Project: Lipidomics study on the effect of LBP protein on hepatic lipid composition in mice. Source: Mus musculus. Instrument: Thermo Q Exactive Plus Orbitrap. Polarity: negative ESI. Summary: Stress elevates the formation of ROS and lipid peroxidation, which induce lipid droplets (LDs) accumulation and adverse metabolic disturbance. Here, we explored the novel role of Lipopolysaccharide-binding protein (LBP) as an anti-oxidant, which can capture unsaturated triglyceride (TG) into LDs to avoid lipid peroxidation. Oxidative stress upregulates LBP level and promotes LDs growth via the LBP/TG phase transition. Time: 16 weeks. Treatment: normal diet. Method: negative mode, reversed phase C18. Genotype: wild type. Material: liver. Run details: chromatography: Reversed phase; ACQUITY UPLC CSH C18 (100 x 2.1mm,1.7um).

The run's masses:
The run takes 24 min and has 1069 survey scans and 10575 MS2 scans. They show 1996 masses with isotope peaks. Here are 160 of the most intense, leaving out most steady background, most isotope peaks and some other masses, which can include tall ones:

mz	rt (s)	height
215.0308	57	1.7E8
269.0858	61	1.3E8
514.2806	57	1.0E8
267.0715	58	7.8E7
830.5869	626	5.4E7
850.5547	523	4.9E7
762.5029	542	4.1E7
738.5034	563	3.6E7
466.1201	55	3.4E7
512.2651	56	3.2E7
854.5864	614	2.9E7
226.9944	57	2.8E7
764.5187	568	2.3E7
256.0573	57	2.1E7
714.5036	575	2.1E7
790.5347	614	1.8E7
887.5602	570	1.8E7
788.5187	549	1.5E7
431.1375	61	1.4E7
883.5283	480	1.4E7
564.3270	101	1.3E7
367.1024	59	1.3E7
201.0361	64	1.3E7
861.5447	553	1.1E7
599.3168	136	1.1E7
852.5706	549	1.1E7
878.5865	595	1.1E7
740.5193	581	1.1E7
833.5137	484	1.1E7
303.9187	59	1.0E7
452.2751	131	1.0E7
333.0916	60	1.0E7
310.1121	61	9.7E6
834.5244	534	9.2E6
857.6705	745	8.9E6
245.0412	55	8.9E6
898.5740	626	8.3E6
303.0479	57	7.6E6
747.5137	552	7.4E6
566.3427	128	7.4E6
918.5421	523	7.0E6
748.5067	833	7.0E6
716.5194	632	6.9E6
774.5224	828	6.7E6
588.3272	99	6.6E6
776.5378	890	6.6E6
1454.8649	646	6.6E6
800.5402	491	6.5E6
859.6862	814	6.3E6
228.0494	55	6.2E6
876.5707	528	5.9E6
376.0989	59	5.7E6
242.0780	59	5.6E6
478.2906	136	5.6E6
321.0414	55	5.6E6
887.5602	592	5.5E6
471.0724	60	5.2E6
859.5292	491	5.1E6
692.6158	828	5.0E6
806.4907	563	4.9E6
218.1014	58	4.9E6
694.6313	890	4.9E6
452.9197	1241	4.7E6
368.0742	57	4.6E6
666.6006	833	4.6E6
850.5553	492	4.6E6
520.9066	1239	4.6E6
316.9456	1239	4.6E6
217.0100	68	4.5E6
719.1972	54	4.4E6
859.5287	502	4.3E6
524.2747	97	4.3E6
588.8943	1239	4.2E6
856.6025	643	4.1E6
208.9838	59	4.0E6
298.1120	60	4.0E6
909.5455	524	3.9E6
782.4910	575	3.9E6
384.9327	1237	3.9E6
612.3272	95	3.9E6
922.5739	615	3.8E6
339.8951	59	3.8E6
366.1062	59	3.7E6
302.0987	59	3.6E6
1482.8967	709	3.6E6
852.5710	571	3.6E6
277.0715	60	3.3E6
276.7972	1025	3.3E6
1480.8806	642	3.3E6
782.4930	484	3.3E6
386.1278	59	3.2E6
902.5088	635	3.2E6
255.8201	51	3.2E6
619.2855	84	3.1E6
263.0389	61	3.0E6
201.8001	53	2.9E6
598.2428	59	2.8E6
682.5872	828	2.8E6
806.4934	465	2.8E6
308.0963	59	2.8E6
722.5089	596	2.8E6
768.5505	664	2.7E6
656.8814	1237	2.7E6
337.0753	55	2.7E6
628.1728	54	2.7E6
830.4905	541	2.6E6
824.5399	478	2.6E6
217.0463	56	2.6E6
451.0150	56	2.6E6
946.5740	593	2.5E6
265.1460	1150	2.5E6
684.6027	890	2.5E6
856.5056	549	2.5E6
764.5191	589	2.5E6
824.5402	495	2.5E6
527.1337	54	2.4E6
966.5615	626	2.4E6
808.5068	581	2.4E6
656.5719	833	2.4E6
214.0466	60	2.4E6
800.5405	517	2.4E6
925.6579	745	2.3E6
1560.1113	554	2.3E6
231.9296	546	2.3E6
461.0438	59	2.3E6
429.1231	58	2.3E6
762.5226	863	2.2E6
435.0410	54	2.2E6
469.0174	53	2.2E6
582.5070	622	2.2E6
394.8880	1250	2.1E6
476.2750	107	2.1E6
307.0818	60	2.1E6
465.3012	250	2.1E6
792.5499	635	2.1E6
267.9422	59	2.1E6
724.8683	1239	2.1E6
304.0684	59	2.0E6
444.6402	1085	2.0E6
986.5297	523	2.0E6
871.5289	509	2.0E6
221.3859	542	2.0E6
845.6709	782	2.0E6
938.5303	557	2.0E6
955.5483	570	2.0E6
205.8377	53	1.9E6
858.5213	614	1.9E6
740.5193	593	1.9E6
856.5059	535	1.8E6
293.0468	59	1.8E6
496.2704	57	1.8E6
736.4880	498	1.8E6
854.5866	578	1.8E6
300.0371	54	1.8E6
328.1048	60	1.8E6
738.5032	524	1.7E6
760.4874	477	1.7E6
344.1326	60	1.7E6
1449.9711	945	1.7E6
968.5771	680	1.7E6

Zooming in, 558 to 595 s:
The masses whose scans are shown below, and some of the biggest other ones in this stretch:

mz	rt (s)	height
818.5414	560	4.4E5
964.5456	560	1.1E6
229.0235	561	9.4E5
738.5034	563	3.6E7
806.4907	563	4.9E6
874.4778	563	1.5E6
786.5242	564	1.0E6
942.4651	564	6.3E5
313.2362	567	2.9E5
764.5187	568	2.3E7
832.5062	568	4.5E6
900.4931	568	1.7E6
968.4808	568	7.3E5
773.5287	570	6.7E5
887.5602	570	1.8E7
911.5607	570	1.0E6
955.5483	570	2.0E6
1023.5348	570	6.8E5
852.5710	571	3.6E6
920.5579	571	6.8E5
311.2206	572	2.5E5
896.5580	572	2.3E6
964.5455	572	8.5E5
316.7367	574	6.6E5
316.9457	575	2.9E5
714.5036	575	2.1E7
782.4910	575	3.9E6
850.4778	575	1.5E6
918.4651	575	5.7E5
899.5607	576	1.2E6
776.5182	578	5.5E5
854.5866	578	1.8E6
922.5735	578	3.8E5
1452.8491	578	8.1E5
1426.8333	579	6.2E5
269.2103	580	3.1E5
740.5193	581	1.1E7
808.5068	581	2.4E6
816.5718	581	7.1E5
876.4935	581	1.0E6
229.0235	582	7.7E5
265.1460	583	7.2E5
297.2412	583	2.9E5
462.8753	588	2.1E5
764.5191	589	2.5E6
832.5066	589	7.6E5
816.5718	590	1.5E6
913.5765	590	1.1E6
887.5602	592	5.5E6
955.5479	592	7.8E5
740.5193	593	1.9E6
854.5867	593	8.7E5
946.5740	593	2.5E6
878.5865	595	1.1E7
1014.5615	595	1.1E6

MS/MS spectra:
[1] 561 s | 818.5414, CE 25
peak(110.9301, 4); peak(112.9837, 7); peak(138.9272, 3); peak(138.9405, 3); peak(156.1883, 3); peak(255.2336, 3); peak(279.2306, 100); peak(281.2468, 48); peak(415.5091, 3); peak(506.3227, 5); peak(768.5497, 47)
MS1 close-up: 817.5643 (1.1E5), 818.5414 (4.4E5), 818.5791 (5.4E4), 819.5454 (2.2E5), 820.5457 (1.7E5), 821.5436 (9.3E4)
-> Tentative composition C44H82ClNO8P-.
Annotated peaks:
- m/z 279.2306 C18H31O2-
- m/z 281.2468 C18H33O2-

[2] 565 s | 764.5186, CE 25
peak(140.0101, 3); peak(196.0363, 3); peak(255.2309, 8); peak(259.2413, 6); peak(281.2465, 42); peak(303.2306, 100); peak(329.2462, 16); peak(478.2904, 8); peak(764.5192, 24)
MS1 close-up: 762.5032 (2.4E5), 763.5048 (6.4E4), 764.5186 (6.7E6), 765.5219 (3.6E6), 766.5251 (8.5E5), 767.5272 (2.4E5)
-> PE 18:1_20:4, C43H76NO8P, [M-H]-; phosphatidylethanolamine by its class-specific fragments.
Annotated peaks:
- m/z 255.2309 C16H31O2-
- m/z 259.2413 C19H31-
- m/z 281.2465 C18H33O2-
- m/z 303.2306 C20H31O2-
- m/z 329.2462 C22H33O2-
- m/z 478.2904 C23H45NO7P-
- m/z 764.5192 precursor

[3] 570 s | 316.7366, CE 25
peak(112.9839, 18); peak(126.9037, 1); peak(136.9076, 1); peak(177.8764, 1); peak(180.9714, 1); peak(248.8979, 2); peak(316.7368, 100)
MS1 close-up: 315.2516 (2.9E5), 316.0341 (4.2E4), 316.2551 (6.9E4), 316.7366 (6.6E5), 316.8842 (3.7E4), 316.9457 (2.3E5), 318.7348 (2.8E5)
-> Likely inorganic or metal-containing ion.

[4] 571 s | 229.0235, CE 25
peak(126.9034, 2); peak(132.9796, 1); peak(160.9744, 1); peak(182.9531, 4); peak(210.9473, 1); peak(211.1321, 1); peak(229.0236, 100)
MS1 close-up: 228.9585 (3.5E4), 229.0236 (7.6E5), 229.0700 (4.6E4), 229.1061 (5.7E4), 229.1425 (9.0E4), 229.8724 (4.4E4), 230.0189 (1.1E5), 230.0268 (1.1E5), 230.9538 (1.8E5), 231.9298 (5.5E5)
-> Likely inorganic or metal-containing ion.

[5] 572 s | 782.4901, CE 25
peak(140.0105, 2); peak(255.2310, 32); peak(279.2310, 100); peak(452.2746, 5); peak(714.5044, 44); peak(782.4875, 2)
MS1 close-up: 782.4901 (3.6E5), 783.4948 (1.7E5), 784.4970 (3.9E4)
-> Tentatively the lipid PE 34:2 (C39H74NO8P, [M-H+HCOONa]-). Another ion of the same compound would help confirm this.
Annotated peaks:
- m/z 255.2310 C16H31O2-
- m/z 279.2310 C18H31O2-
- m/z 452.2746 C21H43NO7P-
- m/z 714.5044 C39H73NO8P- (loss of CHNaO2)
- m/z 782.4875 precursor

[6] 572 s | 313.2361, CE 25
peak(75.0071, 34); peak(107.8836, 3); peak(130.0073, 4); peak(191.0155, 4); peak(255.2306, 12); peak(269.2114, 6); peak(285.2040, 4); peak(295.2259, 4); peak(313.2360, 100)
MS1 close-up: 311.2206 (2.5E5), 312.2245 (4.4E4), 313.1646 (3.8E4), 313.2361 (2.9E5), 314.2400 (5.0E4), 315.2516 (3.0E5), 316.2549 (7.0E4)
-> Tentative composition C18H33O4-.

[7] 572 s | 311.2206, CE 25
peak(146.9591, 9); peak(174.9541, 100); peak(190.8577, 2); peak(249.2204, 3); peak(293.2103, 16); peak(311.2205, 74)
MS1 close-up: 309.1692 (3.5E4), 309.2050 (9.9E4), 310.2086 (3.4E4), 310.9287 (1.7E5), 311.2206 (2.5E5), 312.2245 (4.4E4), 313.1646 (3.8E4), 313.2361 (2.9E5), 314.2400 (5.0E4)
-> Tentative composition C18H31O4-. Some main peaks are unassigned, so the spectrum may be mixed.

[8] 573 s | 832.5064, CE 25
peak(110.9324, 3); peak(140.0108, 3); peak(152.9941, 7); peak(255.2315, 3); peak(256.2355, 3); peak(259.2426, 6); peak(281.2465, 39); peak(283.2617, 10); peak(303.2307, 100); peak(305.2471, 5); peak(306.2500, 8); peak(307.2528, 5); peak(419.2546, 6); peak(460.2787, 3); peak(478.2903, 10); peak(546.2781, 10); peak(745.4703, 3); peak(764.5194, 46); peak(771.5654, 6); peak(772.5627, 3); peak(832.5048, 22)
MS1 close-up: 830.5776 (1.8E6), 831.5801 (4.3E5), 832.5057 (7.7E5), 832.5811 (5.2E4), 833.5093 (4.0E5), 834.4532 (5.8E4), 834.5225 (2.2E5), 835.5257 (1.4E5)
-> Elutes with scan 2, and together they fit one molecule, C43H76NO8P, as [M-H]- there and [M-H+HCOONa]- here. Probably PE 38:5, C43H76NO8P, as [M-H+HCOONa]-. Another ion of the same compound would help confirm this.
Annotated peaks:
- m/z 281.2465 C18H33O2-
- m/z 283.2617 C18H35O2-
- m/z 303.2307 C20H31O2-
- m/z 305.2471 C20H33O2-
- m/z 764.5194 C43H75NO8P- (loss of CHNaO2)
- m/z 832.5048 precursor

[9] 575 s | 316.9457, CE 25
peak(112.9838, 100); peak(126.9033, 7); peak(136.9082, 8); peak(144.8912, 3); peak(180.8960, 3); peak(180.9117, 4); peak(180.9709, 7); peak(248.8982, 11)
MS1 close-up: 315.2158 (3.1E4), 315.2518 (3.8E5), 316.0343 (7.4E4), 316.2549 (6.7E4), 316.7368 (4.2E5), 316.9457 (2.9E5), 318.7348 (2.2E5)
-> Likely inorganic or metal-containing ion. The spectrum may be mixed.

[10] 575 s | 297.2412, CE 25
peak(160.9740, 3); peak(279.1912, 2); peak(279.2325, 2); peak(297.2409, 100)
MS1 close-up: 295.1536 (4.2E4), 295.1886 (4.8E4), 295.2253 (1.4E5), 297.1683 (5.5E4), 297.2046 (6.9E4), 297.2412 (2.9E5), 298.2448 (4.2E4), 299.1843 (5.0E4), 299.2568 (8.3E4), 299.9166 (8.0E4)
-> Tentative composition C18H33O3-.

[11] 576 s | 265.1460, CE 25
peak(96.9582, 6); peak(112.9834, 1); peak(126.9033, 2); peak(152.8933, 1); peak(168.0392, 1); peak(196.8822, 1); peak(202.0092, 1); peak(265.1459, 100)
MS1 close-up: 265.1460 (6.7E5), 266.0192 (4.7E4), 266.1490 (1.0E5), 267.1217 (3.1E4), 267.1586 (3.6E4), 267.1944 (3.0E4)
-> Likely inorganic or metal-containing ion.

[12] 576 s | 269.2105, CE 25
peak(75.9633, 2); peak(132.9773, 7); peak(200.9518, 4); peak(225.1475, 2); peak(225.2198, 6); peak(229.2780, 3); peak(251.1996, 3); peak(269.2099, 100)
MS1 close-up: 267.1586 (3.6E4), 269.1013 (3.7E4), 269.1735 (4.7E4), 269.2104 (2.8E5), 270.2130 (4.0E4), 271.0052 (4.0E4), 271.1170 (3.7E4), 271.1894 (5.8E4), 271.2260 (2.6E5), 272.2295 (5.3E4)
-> The ion is C16H29O3-. This scan alone may not settle the call.

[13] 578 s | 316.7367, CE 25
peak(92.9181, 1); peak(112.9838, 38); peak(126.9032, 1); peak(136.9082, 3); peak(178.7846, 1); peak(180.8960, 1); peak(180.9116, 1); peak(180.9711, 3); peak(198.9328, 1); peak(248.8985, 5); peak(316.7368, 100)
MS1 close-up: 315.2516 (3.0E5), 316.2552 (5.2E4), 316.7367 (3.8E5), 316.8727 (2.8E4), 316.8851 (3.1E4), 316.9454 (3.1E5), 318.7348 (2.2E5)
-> Likely inorganic or metal-containing ion. The spectrum may be mixed.

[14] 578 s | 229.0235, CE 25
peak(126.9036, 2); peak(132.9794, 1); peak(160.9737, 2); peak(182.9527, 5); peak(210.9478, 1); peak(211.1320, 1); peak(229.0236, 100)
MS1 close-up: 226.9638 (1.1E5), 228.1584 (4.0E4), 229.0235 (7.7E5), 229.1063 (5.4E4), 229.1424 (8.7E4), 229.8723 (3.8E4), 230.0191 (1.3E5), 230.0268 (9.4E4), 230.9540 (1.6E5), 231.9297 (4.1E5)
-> Likely inorganic or metal-containing ion.

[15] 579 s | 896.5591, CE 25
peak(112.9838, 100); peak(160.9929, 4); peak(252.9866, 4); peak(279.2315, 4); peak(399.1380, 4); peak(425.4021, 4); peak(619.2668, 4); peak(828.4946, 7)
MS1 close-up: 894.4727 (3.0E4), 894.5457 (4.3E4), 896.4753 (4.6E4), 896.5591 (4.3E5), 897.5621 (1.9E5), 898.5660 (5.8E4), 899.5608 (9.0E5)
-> Tentative composition C48H83NO12P-. Another ion of the same compound would help confirm this. Some main peaks are unassigned, so the spectrum may be mixed.

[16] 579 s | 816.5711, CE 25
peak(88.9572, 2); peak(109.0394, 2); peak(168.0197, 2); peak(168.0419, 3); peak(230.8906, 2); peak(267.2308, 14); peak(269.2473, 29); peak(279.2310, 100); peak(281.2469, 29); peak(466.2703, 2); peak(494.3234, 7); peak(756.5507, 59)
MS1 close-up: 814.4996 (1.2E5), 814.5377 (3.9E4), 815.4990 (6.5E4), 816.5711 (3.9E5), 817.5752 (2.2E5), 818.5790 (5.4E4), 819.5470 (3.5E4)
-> [M+HCOO]- of PC 35:2, C43H82NO8P (rule-based lipid annotation).
Annotated peaks:
- m/z 267.2308 C17H31O2-
- m/z 269.2473 C17H33O2-
- m/z 279.2310 C18H31O2-
- m/z 281.2469 C18H33O2-
- m/z 756.5507 C42H79NO8P- (loss of C2H4O2)

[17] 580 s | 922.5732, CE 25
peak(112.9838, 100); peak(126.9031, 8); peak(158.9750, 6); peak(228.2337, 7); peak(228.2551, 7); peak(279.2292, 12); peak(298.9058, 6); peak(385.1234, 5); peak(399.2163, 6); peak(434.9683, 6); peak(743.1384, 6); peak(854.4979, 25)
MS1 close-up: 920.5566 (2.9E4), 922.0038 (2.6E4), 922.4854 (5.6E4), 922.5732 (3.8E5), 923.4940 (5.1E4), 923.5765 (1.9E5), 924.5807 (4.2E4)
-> The ion is C48H86NNaO12P-. Another ion of the same compound would help confirm this.
Annotated peaks:
- m/z 112.9838 C2H2NaO4-
- m/z 279.2292 C16H32NaO2-

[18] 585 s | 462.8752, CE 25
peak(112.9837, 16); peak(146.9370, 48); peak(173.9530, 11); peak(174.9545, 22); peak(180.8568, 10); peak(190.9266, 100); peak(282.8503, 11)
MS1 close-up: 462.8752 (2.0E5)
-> Likely inorganic or metal-containing ion.

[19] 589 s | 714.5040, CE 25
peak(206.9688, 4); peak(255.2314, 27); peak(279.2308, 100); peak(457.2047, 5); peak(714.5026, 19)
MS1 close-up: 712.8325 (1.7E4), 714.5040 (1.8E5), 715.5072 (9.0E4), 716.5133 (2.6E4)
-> This mass peaks at the same time as that of scan 5, and the two masses fit one molecule, C39H74NO8P, as [M-H+HCOONa]- there and [M-H]- here. [M-H]- of PE 34:2, C39H74NO8P.
Annotated peaks:
- m/z 206.9688 C5H4O7P-
- m/z 255.2314 C16H31O2-
- m/z 279.2308 C18H31O2-
- m/z 714.5026 precursor

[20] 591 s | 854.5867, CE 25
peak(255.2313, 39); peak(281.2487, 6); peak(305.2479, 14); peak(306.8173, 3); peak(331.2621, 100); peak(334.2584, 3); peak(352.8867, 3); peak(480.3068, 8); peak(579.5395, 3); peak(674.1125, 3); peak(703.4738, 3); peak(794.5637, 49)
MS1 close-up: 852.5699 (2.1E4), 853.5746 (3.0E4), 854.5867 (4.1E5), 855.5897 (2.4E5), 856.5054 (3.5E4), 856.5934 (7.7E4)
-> The fragments point to phosphatidylcholine: PC 16:0_22:4, C46H84NO8P, [M+HCOO]-.
Annotated peaks:
- m/z 255.2313 C16H31O2-
- m/z 331.2621 C22H35O2-
- m/z 480.3068 C23H47NO7P-
- m/z 794.5637 C45H81NO8P- (loss of C2H4O2)

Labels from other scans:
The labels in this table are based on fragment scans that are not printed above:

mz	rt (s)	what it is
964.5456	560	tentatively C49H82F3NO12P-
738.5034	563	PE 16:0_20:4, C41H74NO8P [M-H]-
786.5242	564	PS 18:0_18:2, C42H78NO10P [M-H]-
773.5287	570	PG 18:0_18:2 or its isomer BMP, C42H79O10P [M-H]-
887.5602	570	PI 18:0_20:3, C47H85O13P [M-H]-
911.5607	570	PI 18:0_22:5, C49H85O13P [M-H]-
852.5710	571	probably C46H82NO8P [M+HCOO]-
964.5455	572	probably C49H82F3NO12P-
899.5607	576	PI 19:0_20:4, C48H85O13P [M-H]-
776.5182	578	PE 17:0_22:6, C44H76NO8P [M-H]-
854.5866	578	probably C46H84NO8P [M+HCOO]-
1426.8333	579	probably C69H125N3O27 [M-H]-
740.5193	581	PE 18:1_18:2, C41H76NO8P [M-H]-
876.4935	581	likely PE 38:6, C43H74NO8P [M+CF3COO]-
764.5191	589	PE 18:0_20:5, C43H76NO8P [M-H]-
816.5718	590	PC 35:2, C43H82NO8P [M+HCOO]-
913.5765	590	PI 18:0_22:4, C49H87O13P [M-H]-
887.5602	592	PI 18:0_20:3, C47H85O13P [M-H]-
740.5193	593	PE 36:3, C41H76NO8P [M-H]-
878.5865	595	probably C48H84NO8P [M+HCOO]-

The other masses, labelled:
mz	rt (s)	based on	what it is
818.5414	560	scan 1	tentatively C44H82ClNO8P-
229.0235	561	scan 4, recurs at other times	probably an inorganic or metal-containing ion (perhaps background, or a peak's tail)
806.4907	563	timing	probably [M-H+HCOONa]- of the molecule that gives 738.5034 (PE 16:0_20:4)
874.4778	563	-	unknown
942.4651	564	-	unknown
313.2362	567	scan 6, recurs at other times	tentatively C18H33O4- (perhaps background, or a peak's tail)
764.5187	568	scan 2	PE 18:1_20:4, C43H76NO8P [M-H]-
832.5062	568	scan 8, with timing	probably [M-H+HCOONa]- of the molecule that gives 764.5187 (PE 18:1_20:4)
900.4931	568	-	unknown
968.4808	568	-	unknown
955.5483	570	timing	probably [M-H+HCOONa]- of the molecule that gives 887.5602 (PI 18:0_20:3)
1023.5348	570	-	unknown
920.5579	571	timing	probably [M+HCOO+HCOONa]- of the molecule that gives 852.5710 (C46H82NO8P)
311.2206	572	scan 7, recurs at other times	tentatively C18H31O4- (the spectrum may be mixed) (perhaps background, or a peak's tail)
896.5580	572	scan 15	tentatively C48H83NO12P- (the spectrum may be mixed)
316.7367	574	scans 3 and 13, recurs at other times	probably an inorganic or metal-containing ion (perhaps background, or a peak's tail)
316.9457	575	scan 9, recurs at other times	probably an inorganic or metal-containing ion (perhaps background, or a peak's tail)
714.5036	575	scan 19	PE 34:2, C39H74NO8P [M-H]-
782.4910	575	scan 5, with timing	probably [M-H+HCOONa]- of the molecule that gives 714.5036 (PE 34:2)
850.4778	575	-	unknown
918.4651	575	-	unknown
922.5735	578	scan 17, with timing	probably [M+HCOO+HCOONa]- of the molecule that gives 854.5866 (C46H84NO8P)
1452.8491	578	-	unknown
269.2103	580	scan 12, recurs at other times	probably C16H29O3- (perhaps background, or a peak's tail)
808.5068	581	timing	probably [M-H+HCOONa]- of the molecule that gives 740.5193 (PE 18:1_18:2)
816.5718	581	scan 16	PC 35:2, C43H82NO8P [M+HCOO]-
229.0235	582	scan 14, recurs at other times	probably an inorganic or metal-containing ion (perhaps background, or a peak's tail)
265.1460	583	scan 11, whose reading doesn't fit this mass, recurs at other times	unknown (perhaps background, or a peak's tail)
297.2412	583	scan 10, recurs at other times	tentatively C18H33O3- (perhaps background, or a peak's tail)
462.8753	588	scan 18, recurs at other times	probably an inorganic or metal-containing ion (perhaps background, or a peak's tail)
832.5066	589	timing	probably [M-H+HCOONa]- of the molecule that gives 764.5191 (PE 18:0_20:5)
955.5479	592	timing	probably [M-H+HCOONa]- of the molecule that gives 887.5602 (PI 18:0_20:3)
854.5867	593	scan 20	PC 16:0_22:4, C46H84NO8P [M+HCOO]-
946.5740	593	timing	probably [M+HCOO+HCOONa]- of the molecule that gives 878.5865 (C48H84NO8P)
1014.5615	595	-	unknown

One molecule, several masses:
- At 563 s, 2 masses probably come from one molecule, PE 16:0_20:4 (C41H74NO8P): 738.5034 [M-H]- and 806.4907 [M-H+HCOONa]-.
- At 568 s, 2 masses probably come from one molecule, PE 18:1_20:4 (C43H76NO8P): 764.5187 [M-H]- and 832.5062 [M-H+HCOONa]-.
- At 570 s, 2 masses probably come from one molecule, PI 18:0_20:3 (C47H85O13P): 887.5602 [M-H]- and 955.5483 [M-H+HCOONa]-.
- At 571 s, 2 masses probably come from one molecule, C46H82NO8P: 852.5710 [M+HCOO]- and 920.5579 [M+HCOO+HCOONa]-.
- At 575 s, 2 masses probably come from one molecule, PE 34:2 (C39H74NO8P): 714.5036 [M-H]- and 782.4910 [M-H+HCOONa]-.
- At 578 s, 2 masses probably come from one molecule, C46H84NO8P: 854.5866 [M+HCOO]- and 922.5735 [M+HCOO+HCOONa]-.
- At 581 s, 2 masses probably come from one molecule, PE 18:1_18:2 (C41H76NO8P): 740.5193 [M-H]- and 808.5068 [M-H+HCOONa]-.
- At 589 s, 2 masses probably come from one molecule, PE 18:0_20:5 (C43H76NO8P): 764.5191 [M-H]- and 832.5066 [M-H+HCOONa]-.
- At 592 s, 2 masses probably come from one molecule, PI 18:0_20:3 (C47H85O13P): 887.5602 [M-H]- and 955.5479 [M-H+HCOONa]-.
- At 595 s, 2 masses probably come from one molecule, C48H84NO8P: 878.5865 [M+HCOO]- and 946.5740 [M+HCOO+HCOONa]-.